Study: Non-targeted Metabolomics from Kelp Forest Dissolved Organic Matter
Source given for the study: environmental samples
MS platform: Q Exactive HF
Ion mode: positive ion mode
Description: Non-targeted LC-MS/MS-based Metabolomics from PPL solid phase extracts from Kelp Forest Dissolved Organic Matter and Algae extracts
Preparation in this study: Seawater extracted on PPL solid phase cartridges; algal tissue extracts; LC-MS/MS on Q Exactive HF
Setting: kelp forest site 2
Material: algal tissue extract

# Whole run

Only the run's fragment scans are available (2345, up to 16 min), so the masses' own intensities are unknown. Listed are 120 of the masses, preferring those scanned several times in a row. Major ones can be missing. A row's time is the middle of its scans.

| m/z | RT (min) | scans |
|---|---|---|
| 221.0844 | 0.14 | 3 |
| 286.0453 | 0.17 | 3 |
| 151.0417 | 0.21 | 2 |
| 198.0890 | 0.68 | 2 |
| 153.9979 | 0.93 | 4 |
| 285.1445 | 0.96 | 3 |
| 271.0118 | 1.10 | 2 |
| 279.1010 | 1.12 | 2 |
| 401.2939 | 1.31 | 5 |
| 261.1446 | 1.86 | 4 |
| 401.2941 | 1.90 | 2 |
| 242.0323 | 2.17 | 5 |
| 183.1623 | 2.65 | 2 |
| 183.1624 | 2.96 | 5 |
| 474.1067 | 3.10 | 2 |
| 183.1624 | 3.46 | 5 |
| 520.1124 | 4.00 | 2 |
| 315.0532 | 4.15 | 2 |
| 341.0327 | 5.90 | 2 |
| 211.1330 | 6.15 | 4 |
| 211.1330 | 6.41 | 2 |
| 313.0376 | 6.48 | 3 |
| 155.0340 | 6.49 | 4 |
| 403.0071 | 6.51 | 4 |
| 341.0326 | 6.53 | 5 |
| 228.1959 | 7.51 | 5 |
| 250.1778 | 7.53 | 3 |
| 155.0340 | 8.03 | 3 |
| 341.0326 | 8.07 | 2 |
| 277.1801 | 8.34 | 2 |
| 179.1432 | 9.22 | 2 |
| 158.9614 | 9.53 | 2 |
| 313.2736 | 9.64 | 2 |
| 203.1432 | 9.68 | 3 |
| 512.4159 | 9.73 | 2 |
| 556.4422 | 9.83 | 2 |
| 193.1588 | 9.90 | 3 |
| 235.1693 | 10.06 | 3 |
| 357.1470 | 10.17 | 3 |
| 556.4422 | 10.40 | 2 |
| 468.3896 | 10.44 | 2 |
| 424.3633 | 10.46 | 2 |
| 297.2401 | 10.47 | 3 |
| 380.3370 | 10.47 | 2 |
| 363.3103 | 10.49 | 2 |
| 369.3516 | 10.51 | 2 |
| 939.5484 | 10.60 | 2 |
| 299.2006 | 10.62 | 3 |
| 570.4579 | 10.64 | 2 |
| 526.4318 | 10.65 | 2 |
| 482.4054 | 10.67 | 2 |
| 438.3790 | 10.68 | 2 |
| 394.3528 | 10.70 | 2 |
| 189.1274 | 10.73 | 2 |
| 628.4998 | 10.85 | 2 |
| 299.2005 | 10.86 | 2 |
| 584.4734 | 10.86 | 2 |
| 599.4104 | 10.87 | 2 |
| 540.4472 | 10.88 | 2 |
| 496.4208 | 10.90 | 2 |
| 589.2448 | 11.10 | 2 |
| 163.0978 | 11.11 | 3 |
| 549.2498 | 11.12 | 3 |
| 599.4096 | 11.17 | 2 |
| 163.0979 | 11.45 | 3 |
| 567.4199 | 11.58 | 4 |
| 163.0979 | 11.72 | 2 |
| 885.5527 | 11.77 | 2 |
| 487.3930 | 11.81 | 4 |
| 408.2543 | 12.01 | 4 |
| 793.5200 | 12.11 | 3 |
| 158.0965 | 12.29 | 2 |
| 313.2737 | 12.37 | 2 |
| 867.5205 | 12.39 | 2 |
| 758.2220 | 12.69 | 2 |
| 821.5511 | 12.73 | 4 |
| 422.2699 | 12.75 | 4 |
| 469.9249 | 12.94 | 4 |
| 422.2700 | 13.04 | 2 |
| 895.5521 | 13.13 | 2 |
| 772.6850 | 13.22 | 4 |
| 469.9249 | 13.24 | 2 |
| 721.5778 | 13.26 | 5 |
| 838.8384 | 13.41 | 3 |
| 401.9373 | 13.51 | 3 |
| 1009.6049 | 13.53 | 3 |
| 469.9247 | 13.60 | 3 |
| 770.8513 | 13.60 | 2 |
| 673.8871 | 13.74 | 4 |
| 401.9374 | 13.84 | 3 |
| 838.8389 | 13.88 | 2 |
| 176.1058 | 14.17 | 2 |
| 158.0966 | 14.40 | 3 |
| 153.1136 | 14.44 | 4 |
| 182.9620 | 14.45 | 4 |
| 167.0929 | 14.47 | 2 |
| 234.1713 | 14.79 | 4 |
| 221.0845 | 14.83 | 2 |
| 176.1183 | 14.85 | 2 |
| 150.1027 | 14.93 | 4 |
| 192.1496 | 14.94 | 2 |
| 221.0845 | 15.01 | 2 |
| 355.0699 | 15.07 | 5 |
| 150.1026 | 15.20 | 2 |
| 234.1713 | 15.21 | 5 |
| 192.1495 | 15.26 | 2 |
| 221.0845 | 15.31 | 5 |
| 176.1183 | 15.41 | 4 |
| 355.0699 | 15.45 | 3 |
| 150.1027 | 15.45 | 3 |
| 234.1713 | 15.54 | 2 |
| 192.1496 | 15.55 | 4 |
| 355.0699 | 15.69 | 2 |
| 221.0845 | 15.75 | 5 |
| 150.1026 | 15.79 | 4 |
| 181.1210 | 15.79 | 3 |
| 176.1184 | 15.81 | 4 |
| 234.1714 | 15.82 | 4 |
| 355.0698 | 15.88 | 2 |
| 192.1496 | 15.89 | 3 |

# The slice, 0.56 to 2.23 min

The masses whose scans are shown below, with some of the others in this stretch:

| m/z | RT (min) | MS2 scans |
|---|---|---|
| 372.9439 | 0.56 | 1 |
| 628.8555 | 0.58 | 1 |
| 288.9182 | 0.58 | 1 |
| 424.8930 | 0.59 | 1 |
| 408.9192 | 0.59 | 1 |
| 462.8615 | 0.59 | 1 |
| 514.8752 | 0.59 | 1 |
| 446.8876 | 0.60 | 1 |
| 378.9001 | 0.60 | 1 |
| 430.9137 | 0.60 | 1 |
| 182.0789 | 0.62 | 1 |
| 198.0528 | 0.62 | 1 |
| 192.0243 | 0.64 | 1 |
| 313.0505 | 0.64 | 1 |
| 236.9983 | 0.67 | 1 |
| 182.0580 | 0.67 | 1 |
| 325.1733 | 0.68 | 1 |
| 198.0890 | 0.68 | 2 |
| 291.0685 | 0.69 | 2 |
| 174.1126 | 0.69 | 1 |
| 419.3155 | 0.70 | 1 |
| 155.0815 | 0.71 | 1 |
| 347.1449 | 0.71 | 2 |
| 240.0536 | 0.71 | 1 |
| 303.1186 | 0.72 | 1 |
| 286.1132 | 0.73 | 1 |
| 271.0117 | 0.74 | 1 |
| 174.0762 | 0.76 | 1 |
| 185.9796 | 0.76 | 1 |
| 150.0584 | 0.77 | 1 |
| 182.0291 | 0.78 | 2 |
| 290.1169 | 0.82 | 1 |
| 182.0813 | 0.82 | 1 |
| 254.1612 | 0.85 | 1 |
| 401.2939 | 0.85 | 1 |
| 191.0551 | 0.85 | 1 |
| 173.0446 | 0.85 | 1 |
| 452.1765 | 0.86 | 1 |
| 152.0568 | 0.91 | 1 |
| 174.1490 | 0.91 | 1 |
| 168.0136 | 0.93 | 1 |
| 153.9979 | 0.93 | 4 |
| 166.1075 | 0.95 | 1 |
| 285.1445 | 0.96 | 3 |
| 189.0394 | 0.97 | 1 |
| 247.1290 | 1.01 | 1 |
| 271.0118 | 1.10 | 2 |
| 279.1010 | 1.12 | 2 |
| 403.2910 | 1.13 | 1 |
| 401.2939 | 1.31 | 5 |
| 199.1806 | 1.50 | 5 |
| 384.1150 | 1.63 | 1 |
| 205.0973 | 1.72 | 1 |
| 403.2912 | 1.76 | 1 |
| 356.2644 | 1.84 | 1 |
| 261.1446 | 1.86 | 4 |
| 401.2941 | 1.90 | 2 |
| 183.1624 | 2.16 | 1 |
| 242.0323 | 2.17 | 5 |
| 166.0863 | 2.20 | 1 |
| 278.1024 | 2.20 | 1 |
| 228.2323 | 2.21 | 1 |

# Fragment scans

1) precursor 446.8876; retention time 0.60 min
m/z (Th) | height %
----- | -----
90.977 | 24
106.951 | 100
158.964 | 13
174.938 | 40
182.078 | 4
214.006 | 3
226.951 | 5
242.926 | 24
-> Reads as inorganic or metal-containing ion.

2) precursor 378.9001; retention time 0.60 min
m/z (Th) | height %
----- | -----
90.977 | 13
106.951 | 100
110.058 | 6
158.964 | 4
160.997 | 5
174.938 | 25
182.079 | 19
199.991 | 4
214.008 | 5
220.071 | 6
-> Reads as inorganic or metal-containing ion.

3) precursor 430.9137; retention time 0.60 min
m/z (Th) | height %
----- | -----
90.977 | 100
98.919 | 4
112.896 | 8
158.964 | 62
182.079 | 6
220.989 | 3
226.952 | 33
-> Reads as salt cluster ion.

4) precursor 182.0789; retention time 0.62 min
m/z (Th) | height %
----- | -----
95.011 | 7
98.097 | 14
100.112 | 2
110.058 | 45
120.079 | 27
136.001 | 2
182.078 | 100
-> Tentative composition C7H13NNaO3+. Likely class: Carboxylic acids and derivatives.
Peaks:
  95.011 = C3H4NaO2+ loss of C4H9NO
  98.097 = C6H12N+ loss of CHNaO3
  110.058 = C4H9NNaO+ loss of C3H4O2
  120.079 = C6H11NNa+ loss of CH2O3
  182.078 = precursor

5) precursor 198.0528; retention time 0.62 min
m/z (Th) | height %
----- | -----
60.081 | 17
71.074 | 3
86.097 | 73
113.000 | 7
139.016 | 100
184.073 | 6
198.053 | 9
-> Tentatively C2:0 N-Acyl 5-aminovaleric acid, CC(=O)NCCCCC(=O)O or a related isomer (C7H13NO3, [M+K]+). This ion alone may not settle the call.
Peaks:
  60.081 = C3H10N+
  86.097 = C5H12N+
  113.000 = C3H6KO2+ loss of C4H7NO
  139.016 = C5H8KO2+ loss of C2H5NO
  198.053 = precursor

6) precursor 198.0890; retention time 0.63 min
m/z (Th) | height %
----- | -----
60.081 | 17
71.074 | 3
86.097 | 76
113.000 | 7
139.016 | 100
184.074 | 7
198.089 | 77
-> Composition C6H17NO4P+; not identified further.
Peaks:
  60.081 = C3H10N+
  86.097 = C5H12N+
  113.000 = CH6O4P+ loss of C5H11N
  139.016 = C3H8O4P+ loss of C3H9N
  184.074 = C5H15NO4P+ loss of CH2
  198.089 = precursor

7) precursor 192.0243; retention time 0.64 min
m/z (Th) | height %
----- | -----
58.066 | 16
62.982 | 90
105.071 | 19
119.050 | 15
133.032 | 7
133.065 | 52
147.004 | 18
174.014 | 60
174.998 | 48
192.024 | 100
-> Mass differences fit NH3 to 174.998, H2O to 174.014, CH3NO to 147.004, C5H7NO3 to 62.982.

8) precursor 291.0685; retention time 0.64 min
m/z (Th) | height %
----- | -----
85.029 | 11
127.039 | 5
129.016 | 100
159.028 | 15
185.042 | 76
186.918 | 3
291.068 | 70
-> C9H16NaO9+; most likely C9H16O9 as [M+Na]+. No structure assigned.
Possible structures for C9H16O9 [M+Na]+ (probability):
  0.16 2-(beta-mannosyl)-glyceric acid, O=C(O)C(CO)OC1OC(CO)C(O)C(O)C1O
  0.04 beta-mannosylglycerate, O=C(OC1OC(CO)C(O)C(O)C1O)C(O)CO
  0.80 none of these
Peaks:
  85.029 = C4H5O2+
  127.039 = C6H7O3+
  129.016 = C3H6NaO4+
  159.028 = C4H8NaO5+
  185.042 = C6H10NaO5+
  291.068 = precursor

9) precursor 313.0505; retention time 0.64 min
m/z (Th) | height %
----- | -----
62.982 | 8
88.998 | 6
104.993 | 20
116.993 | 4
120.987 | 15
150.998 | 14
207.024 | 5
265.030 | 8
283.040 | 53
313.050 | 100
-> Comes out with scan 8, and the two masses fit one molecule, C9H16O9, as [M+Na]+ there and [M+2Na-H]+ here. From this scan alone: Mass differences fit CH2O to 283.040, C6H10O5 to 150.998.

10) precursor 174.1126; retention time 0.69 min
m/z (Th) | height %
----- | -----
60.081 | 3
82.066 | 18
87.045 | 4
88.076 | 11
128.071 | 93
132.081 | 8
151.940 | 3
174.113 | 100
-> Composition C8H16NO3+; not identified further.
Peaks:
  82.066 = C5H8N+ loss of C3H8O3
  87.045 = C4H7O2+ loss of C4H9NO
  88.076 = C4H10NO+ loss of C4H6O2
  128.071 = C6H10NO2+ loss of C2H6O
  174.113 = precursor

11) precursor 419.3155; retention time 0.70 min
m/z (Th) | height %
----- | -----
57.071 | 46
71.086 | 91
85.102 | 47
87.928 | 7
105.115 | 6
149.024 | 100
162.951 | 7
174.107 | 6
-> C26H43O4+; most likely C26H42O4 as [M+H]+. No structure assigned.
Peaks:
  57.071 = C4H9+
  71.086 = C5H11+
  85.102 = C6H13+
  149.024 = C8H5O3+

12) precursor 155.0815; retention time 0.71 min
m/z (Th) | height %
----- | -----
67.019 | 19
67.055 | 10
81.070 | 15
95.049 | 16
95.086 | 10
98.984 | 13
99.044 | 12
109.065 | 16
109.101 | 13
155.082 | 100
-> Composition C7H11N2O2+; not identified further.
Peaks:
  67.019 = C4H3O+ loss of C3H8N2O
  67.055 = C5H7+ loss of C2H4N2O2
  81.070 = C6H9+ loss of CH2N2O2
  95.049 = C6H7O+ loss of CH4N2O
  99.044 = C5H7O2+ loss of C2H4N2
  155.082 = precursor

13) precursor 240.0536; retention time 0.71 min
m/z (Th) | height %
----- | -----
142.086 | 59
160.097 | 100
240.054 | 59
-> C7H14NO6S+; most likely C7H13NO6S as [M+H]+. No structure assigned.
Peaks:
  142.086 = C7H12NO2+ loss of H2O4S
  160.097 = C7H14NO3+ loss of SO3
  240.054 = precursor

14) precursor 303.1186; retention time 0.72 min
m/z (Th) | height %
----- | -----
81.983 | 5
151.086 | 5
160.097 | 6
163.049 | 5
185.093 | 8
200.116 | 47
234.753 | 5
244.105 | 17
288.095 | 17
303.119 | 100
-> C12H19N2O7+; most likely C12H18N2O7 as [M+H]+. No structure assigned.
Possible structures for C12H18N2O7 [M+H]+ (probability):
  0.35 Mycosporine-2-glycine, COC1=C(NCC(=O)O)CC(O)(CO)CC1=NCC(=O)O
  0.05 CNC1=C(OC)C(=NC(C(=O)O)C(=O)O)CC(O)(CO)C1 (in silico)
  0.03 CCN=C1CC(O)(C(=O)O)C(O)C(NCC(=O)O)=C1OC (in silico)
  0.57 none of these
Peaks:
  151.086 = C8H11N2O+
  160.097 = C7H14NO3+
  185.093 = C8H13N2O3+
  288.095 = C11H16N2O7+•
  303.119 = precursor

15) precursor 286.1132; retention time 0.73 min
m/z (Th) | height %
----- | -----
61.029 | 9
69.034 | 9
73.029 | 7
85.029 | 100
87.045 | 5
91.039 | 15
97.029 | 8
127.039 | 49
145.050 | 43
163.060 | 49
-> Appears at about the same time as scan 8, and the two masses fit one molecule, C9H16O9, as [M+Na]+ there and [M+NH4]+ here. So this ion is probably C9H20NO9+.
Peaks:
  61.029 = C2H5O2+
  69.034 = C4H5O+
  73.029 = C3H5O2+
  85.029 = C4H5O2+
  87.045 = C4H7O2+
  91.039 = C3H7O3+
  97.029 = C5H5O2+
  127.039 = C6H7O3+
  145.050 = C6H9O4+
  163.060 = C6H11O5+

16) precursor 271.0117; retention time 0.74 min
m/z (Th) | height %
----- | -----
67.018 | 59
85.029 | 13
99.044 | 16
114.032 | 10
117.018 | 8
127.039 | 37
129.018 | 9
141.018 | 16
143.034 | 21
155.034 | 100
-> C7H11O9S+; most likely C7H10O9S as [M+H]+. No structure assigned.
Possible structures for C7H10O9S [M+H]+ (probability):
  0.05 COC1=C(O)C(=O)OC1C(O)COS(=O)(=O)O (in silico)
  0.04 COC1=C(OS(=O)(=O)O)C(=O)OC1C(O)CO (in silico)
  0.03 COC1=C(O)C(C(CO)OS(=O)(=O)O)OC1=O (in silico)
  0.88 none of these
Peaks:
  67.018 = C4H3O+
  85.029 = C4H5O2+
  99.044 = C5H7O2+
  117.018 = C4H5O4+
  127.039 = C6H7O3+
  129.018 = C5H5O4+
  141.018 = C6H5O4+
  143.034 = C6H7O4+

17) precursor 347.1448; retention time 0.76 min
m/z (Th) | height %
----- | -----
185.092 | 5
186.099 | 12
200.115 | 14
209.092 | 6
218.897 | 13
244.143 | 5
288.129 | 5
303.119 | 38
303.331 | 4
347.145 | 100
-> [M+H]+ of C14H22N2O8, probably Porphyra-334, COC1=C(NC(C(=O)O)C(C)O)CC(O)(CO)CC1=NCC(=O)O. Likely class: Carboxylic acids and derivatives.
Possible structures for C14H22N2O8 [M+H]+ (probability):
  0.73 Porphyra-334, COC1=C(NC(C(=O)O)C(C)O)CC(O)(CO)CC1=NCC(=O)O
  0.27 none of these
Peaks:
  185.092 = C8H13N2O3+
  209.092 = C10H13N2O3+
  303.119 = C12H19N2O7+ loss of C2H4O
  347.145 = precursor

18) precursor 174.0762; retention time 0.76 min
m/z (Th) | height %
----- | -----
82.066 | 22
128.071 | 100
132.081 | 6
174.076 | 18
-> C7H12NO4+; most likely C7H11NO4 as [M+H]+. No structure assigned. Likely class: Carboxylic acids and derivatives.
Peaks:
  82.066 = C5H8N+ loss of C2H4O4
  128.071 = C6H10NO2+ loss of CH2O2
  174.076 = precursor

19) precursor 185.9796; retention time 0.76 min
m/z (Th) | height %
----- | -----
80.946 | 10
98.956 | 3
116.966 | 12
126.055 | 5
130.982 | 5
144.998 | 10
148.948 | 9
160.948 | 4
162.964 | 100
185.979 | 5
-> Reads as inorganic or metal-containing ion.

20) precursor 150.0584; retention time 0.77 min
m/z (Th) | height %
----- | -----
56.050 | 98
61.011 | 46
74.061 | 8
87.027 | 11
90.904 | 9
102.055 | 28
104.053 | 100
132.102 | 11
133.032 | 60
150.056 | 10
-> Methionine, C5H11NO2S, [M+H]+, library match (level 2). SMILES CSCCC(N)C(=O)O.
Peaks:
  56.050 = C3H6N+ loss of C2H6O2S
  61.011 = C2H5S+ loss of C3H7NO2
  74.061 = C3H8NO+ loss of C2H4OS
  87.027 = C4H7S+ loss of CH5NO2
  102.055 = C4H8NO2+ loss of CH4S
  104.053 = C4H10NS+ loss of CH2O2
  133.032 = C5H9O2S+ loss of NH3

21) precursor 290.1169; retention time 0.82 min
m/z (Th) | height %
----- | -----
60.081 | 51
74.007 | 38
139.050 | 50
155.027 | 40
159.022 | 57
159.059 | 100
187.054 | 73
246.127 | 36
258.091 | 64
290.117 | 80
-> Tentative composition C11H20N3O4S+. This ion alone may not settle the call.
Peaks:
  60.081 = C3H10N+
  74.007 = C2H4NS+
  139.050 = C6H7N2O2+
  155.027 = C6H7N2OS+
  159.022 = C5H7N2O2S+
  159.059 = C6H11N2OS+
  187.054 = C7H11N2O2S+
  246.127 = C10H20N3O2S+ loss of CO2
  258.091 = C10H16N3O3S+ loss of CH4O
  290.117 = precursor

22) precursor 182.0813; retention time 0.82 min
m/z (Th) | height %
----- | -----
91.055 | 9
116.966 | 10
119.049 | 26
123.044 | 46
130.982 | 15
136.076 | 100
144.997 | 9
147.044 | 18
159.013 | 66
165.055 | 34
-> [M+H]+ of C9H11NO3, probably Tyrosine, NC(Cc1ccc(O)cc1)C(=O)O.
Possible structures for C9H11NO3 [M+H]+ (probability):
  0.87 Tyrosine, NC(Cc1ccc(O)cc1)C(=O)O
  0.13 none of these
Peaks:
  91.055 = C7H7+ benzyl/tropylium
  119.049 = C8H7O+ loss of CH5NO2
  123.044 = C7H7O2+ loss of C2H5NO
  136.076 = C8H10NO+ tyrosine immonium
  147.044 = C9H7O2+ loss of H2O + NH3
  165.055 = C9H9O3+ loss of NH3

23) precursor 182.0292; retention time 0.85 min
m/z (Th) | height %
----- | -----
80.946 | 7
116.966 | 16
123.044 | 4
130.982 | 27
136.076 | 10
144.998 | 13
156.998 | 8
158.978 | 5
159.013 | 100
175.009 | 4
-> Reads as inorganic or metal-containing ion. A better scan would help confirm this.

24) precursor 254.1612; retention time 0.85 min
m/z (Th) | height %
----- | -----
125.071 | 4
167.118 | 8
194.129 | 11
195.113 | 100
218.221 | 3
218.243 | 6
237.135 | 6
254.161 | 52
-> Tentatively Verpacamide A, NC(N)=NCCCC1NC(=O)C2CCCN2C1=O or a related isomer (C11H19N5O2, [M+H]+).
Peaks:
  167.118 = C9H15N2O+ loss of C2H5N3O
  194.129 = C10H16N3O+ loss of CH4N2O
  195.113 = C10H15N2O2+ loss of CH5N3
  237.135 = C11H17N4O2+ loss of NH3
  254.161 = precursor

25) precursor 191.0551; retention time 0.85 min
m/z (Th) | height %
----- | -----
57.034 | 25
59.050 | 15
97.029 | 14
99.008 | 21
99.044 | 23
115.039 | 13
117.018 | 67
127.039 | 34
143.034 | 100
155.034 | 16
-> Composition C7H11O6+; not identified further.
Possible structures for C7H10O6 [M+H]+ (probability):
  0.08 COC1=C(O)C(=O)OC1C(O)CO
  0.08 2-O-methylascorbic acid, COC1=C(O)C(C(O)CO)OC1=O
  0.84 none of these
Peaks:
  57.034 = C3H5O+
  59.050 = C3H7O+
  97.029 = C5H5O2+ loss of C2H6O4
  99.008 = C4H3O3+ loss of C3H8O3
  99.044 = C5H7O2+ loss of C2H4O4
  115.039 = C5H7O3+ loss of C2H4O3
  117.018 = C4H5O4+ loss of C3H6O2
  127.039 = C6H7O3+ loss of CH2O2 + H2O
  143.034 = C6H7O4+ loss of CH4O2
  155.034 = C7H7O4+ loss of 2 H2O

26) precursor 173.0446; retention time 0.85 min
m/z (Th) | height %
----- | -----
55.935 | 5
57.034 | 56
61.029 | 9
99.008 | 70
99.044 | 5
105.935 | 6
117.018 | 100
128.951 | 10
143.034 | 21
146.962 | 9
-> Composition C7H9O5+; not identified further.
Peaks:
  57.034 = C3H5O+
  61.029 = C2H5O2+
  99.008 = C4H3O3+ loss of C3H6O2
  99.044 = C5H7O2+ loss of C2H2O3
  117.018 = C4H5O4+ loss of C3H4O
  143.034 = C6H7O4+ loss of CH2O

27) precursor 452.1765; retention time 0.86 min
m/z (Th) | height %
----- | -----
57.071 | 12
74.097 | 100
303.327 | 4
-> By mass alone: 74.097 C4H12N+. Tentative formulas, best first: C18H30NO12+, score 0.45.

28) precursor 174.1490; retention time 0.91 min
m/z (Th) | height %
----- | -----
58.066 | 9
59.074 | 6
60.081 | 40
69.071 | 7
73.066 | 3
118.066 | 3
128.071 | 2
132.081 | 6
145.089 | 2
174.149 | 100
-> Composition C9H20NO2+; not identified further. Likely class: Carboxylic acids and derivatives.
Possible structures for C9H19NO2 [M+H]+ (probability):
  0.10 3-methyl-2-(trimethylammonio)pentanoate, CCC(C)C(C(=O)[O-])[N+](C)(C)C
  0.03 [(1S)-1-carboxy-3-methylbutyl]-trimethylazanium, CC(C)CC(C(=O)[O-])[N+](C)(C)C
  0.87 none of these
Peaks:
  58.066 = C3H8N+
  60.081 = C3H10N+
  69.071 = C5H9+
  73.066 = C4H9O+
  174.149 = precursor

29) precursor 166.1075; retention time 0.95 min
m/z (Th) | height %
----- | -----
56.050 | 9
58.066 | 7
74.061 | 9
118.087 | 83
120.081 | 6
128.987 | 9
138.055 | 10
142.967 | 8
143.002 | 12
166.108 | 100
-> Composition C6H16NO4+; not identified further.
Possible structures for C6H15NO4 [M+H]+ (probability):
  0.45 2-hydroxy-N,N-bis(2-hydroxyethyl)ethanamine oxide, [O-][N+](CCO)(CCO)CCO
  0.55 none of these
Peaks:
  56.050 = C3H6N+
  58.066 = C3H8N+
  74.061 = C3H8NO+ loss of C3H8O3
  118.087 = C5H12NO2+ loss of CH4O2
  166.108 = precursor

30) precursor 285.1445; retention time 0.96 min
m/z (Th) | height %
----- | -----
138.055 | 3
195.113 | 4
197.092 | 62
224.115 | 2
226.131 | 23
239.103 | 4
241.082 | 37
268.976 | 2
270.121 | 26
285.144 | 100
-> Neutral formula C13H20N2O5 ([M+H]+); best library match Palythene, SMILES CC=CNC1=C(OC)C(=NCC(=O)O)CC(O)(CO)C1. The spectrum does not separate it from CCC=NC1=C(OC)C(=NCC(=O)O)CC(O)(CO)C1.
Peaks:
  138.055 = C7H8NO2+
  195.113 = C10H15N2O2+ loss of C3H6O3
  197.092 = C9H13N2O3+ loss of C4H8O2
  226.131 = C11H18N2O3+•
  239.103 = C11H15N2O4+ loss of C2H6O
  241.082 = C10H13N2O5+ loss of C3H8
  270.121 = C12H18N2O5+•
  285.144 = precursor

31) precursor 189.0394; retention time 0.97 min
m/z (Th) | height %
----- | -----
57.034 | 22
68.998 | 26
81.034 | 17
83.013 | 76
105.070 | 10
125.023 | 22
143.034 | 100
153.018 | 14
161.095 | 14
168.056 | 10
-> C7H9O6+; most likely C7H8O6 as [M+H]+. No structure assigned.
Peaks:
  57.034 = C3H5O+
  68.998 = C3HO2+
  81.034 = C5H5O+
  83.013 = C4H3O2+
  125.023 = C6H5O3+ loss of CH2O2 + H2O
  143.034 = C6H7O4+ loss of CH2O2
  153.018 = C7H5O4+ loss of 2 H2O

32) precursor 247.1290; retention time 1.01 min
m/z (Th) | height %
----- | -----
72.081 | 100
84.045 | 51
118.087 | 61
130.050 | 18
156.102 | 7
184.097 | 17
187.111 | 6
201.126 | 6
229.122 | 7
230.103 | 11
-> [M+H]+ of C10H18N2O5, probably gamma-glutamylvaline, CC(C)C(NC(=O)CCC(N)C(=O)O)C(=O)O.
Possible structures for C10H18N2O5 [M+H]+ (probability):
  0.70 gamma-glutamylvaline, CC(C)C(NC(=O)CCC(N)C(=O)O)C(=O)O
  0.04 2-amino-5-[[(1S)-1-carboxybutyl]amino]-5-oxopentanoic acid, CCCC(NC(=O)CCC(N)C(=O)O)C(=O)O
  0.26 none of these
Peaks:
  72.081 = C4H10N+ valine immonium
  84.045 = C4H6NO+
  118.087 = C5H12NO2+ from *NC(C(=O)O)C(C)C
  130.050 = C5H8NO3+ from *C(=O)CCC(N)C(=O)O
  156.102 = C8H14NO2+ loss of C2H5NO3
  184.097 = C9H14NO3+ loss of CH5NO2
  230.103 = C10H16NO5+ loss of NH3

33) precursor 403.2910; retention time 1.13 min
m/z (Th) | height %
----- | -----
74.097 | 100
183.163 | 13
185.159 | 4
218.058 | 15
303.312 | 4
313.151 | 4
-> By mass alone: 74.097 C4H12N+. Tentative formulas, best first: C19H39N4O5+, score 0.10.

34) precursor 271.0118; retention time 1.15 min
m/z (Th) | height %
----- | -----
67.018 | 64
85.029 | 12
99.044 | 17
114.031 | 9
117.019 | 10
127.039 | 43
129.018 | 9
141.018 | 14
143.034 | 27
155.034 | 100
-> C7H11O9S+; most likely C7H10O9S as [M+H]+. No structure assigned.
Possible structures for C7H10O9S [M+H]+ (probability):
  0.05 COC1=C(O)C(=O)OC1C(O)COS(=O)(=O)O (in silico)
  0.04 COC1=C(OS(=O)(=O)O)C(=O)OC1C(O)CO (in silico)
  0.03 COC1=C(O)C(C(CO)OS(=O)(=O)O)OC1=O (in silico)
  0.88 none of these
Peaks:
  67.018 = C4H3O+
  85.029 = C4H5O2+
  99.044 = C5H7O2+
  117.019 = C4H5O4+
  127.039 = C6H7O3+
  129.018 = C5H5O4+
  141.018 = C6H5O4+
  143.034 = C6H7O4+

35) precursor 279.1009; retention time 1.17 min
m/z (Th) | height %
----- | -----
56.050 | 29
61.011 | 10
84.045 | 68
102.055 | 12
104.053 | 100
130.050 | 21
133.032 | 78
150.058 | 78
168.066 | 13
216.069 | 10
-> Putatively gamma-Glutamylmethionine (C10H18N2O5S, [M+H]+): CSCCC(N=C(O)CCC(N)C(=O)O)C(=O)O.
Peaks:
  56.050 = C3H6N+
  61.011 = C2H5S+
  84.045 = C4H6NO+
  102.055 = C4H8NO2+ from *CCC(N)C(=O)O
  104.053 = C4H10NS+
  130.050 = C5H8NO3+
  133.032 = C5H9O2S+ from *C(CCSC)C(=O)O
  150.058 = C5H12NO2S+
  168.066 = C8H10NO3+
  216.069 = C9H14NO3S+ loss of CH5NO2

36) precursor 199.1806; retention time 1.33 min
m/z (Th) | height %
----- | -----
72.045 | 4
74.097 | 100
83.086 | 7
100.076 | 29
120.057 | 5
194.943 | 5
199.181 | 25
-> C11H23N2O+; most likely C11H22N2O as [M+H]+. No structure assigned.
Possible structures for C11H22N2O [M+H]+ (probability):
  0.20 3-cyclohexyl-1,1-diethylurea, CCN(CC)C(=O)NC1CCCCC1
  0.80 none of these
Peaks:
  72.045 = C3H6NO+
  74.097 = C4H12N+
  83.086 = C6H11+
  100.076 = C5H10NO+ loss of C6H13N
  199.181 = precursor

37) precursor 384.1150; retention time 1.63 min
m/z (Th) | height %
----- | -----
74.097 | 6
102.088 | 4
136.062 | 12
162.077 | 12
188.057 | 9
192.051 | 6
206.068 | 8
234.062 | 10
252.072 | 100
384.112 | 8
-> Putatively S-N6-succinyladenosine (C14H17N5O8, [M+H]+): O=C(O)CC(Nc1ncnc2c1ncn2C1OC(CO)C(O)C1O)C(=O)O.
Peaks:
  162.077 = C6H12NO4+
  188.057 = C8H6N5O+
  192.051 = C6H10NO6+
  206.068 = C8H8N5O2+
  384.112 = precursor

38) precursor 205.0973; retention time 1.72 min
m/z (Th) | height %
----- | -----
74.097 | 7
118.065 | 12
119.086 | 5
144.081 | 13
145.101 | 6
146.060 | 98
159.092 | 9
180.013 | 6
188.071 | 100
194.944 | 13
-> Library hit: Tryptophan; C11H12N2O2; [M+H]+; [nH]1cc(CC(N)C(=O)O)c2ccccc12. Alternative with the same formula: O=C(O)CNCc1c[nH]c2ccccc12.
Peaks:
  118.065 = C8H8N+ loss of C3H5NO2
  144.081 = C10H10N+ loss of CH3NO2
  146.060 = C9H8NO+ loss of C2H5NO
  159.092 = C10H11N2+ loss of CH2O2
  188.071 = C11H10NO2+ loss of NH3

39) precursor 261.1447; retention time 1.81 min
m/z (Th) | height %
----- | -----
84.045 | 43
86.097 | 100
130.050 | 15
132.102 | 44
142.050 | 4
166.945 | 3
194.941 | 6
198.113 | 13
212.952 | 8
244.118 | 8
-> Neutral formula C11H20N2O5 ([M+H]+); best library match gamma-Glutamylleucine, SMILES CC(C)CC(NC(=O)CCC(N)C(=O)O)C(=O)O. Regioisomers cannot be ruled out by MS2.
Peaks:
  84.045 = C4H6NO+
  86.097 = C5H12N+
  130.050 = C5H8NO3+
  132.102 = C6H14NO2+
  142.050 = C6H8NO3+
  198.113 = C10H16NO3+ loss of CH5NO2
  244.118 = C11H18NO5+ loss of NH3

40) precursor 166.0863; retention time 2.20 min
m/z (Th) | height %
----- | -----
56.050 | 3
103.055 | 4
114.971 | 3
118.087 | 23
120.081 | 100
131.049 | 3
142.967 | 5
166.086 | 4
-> Composition C9H12NO2+; not identified further. Likely class: Carboxylic acids and derivatives.
Peaks:
  120.081 = C8H10N+ loss of CH2O2
  166.086 = precursor

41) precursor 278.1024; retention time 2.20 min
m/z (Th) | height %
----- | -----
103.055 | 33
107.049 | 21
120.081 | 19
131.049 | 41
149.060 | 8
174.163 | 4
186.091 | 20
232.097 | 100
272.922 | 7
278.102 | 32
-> C14H16NO5+; most likely C14H15NO5 as [M+H]+. No structure assigned.
Possible structures (probability):
  0.17 O=C(O)C1CCC(=O)N1C(Cc1ccccc1)C(=O)O as [M+H]+ (in silico)
  0.07 2-[[(1R)-1-carboxy-2-phenylethyl]amino]pentanedioic acid, O=C(O)CCC(NC(Cc1ccccc1)C(=O)O)C(=O)O as [M+H-H2O]+
  0.05 O=C(O)C1CC(=O)N(C(Cc2ccccc2)C(=O)O)C1 as [M+H]+
  0.04 CC(=CC(=O)O)C(=O)NC(Cc1ccccc1)C(=O)O as [M+H]+
  0.67 none of these
Peaks:
  103.055 = C8H7+
  107.049 = C7H7O+
  120.081 = C8H10N+
  131.049 = C9H7O+
  149.060 = C9H9O2+
  186.091 = C12H12NO+ loss of C2H4O4
  232.097 = C13H14NO3+ loss of CH2O2
  278.102 = precursor

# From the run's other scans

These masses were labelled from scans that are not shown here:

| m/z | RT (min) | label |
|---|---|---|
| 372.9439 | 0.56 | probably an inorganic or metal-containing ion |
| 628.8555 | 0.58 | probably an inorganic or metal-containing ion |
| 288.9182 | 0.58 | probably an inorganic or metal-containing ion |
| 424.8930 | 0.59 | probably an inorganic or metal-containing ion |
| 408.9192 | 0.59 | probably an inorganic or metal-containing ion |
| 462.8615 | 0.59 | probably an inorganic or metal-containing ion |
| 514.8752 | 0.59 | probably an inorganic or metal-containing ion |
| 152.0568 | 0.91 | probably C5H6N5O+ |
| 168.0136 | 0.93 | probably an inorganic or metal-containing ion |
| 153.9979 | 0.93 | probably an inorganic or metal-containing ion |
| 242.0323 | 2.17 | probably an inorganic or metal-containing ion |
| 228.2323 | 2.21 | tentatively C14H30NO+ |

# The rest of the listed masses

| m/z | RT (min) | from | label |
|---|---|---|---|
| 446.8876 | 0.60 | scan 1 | probably an inorganic or metal-containing ion |
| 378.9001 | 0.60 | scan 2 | probably an inorganic or metal-containing ion |
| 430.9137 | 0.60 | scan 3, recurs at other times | probably a salt cluster ion (perhaps background, or a peak's tail) |
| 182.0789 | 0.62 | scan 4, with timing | probably [M+Na]+ of the molecule that gives 198.0528 (tentatively C2:0 N-Acyl 5-aminovaleric acid or an isomer) |
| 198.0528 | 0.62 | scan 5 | tentatively C2:0 N-Acyl 5-aminovaleric acid or an isomer, C7H13NO3 [M+K]+ |
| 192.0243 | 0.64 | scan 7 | unlabelled |
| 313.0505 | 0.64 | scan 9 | unlabelled |
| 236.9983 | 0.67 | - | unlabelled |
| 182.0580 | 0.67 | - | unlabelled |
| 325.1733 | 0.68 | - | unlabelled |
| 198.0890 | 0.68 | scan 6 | C6H17NO4P+ |
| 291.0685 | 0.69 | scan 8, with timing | probably [M+Na]+ of the molecule that gives 286.1132 (C9H16O9) |
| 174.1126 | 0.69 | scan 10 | C8H16NO3+ |
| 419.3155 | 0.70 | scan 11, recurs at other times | probably C26H42O4 [M+H]+ (perhaps background, or a peak's tail) |
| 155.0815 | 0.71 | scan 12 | C7H11N2O2+ |
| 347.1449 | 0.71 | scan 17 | likely Porphyra-334, C14H22N2O8 [M+H]+ |
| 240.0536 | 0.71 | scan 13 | probably C7H13NO6S [M+H]+ |
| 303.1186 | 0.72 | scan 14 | probably C12H18N2O7 [M+H]+ |
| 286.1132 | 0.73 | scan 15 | probably C9H16O9 [M+NH4]+ |
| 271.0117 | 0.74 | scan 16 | probably C7H10O9S [M+H]+ |
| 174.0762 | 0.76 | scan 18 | probably C7H11NO4 [M+H]+ |
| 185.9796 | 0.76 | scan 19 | probably an inorganic or metal-containing ion |
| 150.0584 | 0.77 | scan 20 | putatively Methionine, C5H11NO2S [M+H]+ |
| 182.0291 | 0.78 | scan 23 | probably an inorganic or metal-containing ion |
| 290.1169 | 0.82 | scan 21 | tentatively C11H20N3O4S+ |
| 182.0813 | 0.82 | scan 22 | likely Tyrosine, C9H11NO3 [M+H]+ |
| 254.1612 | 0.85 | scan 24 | tentatively Verpacamide A or an isomer, C11H19N5O2 [M+H]+ |
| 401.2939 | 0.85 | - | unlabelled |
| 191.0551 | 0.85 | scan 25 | C7H11O6+ |
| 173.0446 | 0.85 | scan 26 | C7H9O5+ |
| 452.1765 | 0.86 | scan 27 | unlabelled |
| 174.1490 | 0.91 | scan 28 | C9H20NO2+ |
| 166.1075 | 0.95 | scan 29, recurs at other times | C6H16NO4+ (perhaps background, or a peak's tail) |
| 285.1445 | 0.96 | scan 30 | putatively Palythene or an isomer, C13H20N2O5 [M+H]+ |
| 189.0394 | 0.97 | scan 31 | probably C7H8O6 [M+H]+ |
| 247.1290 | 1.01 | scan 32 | likely gamma-glutamylvaline, C10H18N2O5 [M+H]+ |
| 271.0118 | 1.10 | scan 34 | probably C7H10O9S [M+H]+ |
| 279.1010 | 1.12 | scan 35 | putatively gamma-Glutamylmethionine, C10H18N2O5S [M+H]+ |
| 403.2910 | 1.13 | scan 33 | unlabelled |
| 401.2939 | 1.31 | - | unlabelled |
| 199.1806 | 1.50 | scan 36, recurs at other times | probably C11H22N2O [M+H]+ (perhaps background, or a peak's tail) |
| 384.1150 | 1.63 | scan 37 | putatively S-N6-succinyladenosine, C14H17N5O8 [M+H]+ |
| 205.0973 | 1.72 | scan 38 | putatively Tryptophan or an isomer, C11H12N2O2 [M+H]+ |
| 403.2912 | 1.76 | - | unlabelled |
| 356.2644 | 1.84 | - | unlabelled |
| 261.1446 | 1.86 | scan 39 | putatively gamma-Glutamylleucine or an isomer, C11H20N2O5 [M+H]+ |
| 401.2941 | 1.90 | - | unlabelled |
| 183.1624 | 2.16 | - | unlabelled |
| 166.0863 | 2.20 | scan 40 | C9H12NO2+ |
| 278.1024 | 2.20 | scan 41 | probably C14H15NO5 [M+H]+ |

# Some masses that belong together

- At 0.62 min, 2 masses probably come from one molecule, tentatively C2:0 N-Acyl 5-aminovaleric acid or an isomer (C7H13NO3): 198.0528 [M+K]+ and 182.0789 [M+Na]+.
- At 0.73 min, 2 masses probably come from one molecule, C9H16O9: 286.1132 [M+NH4]+ and 291.0685 [M+Na]+.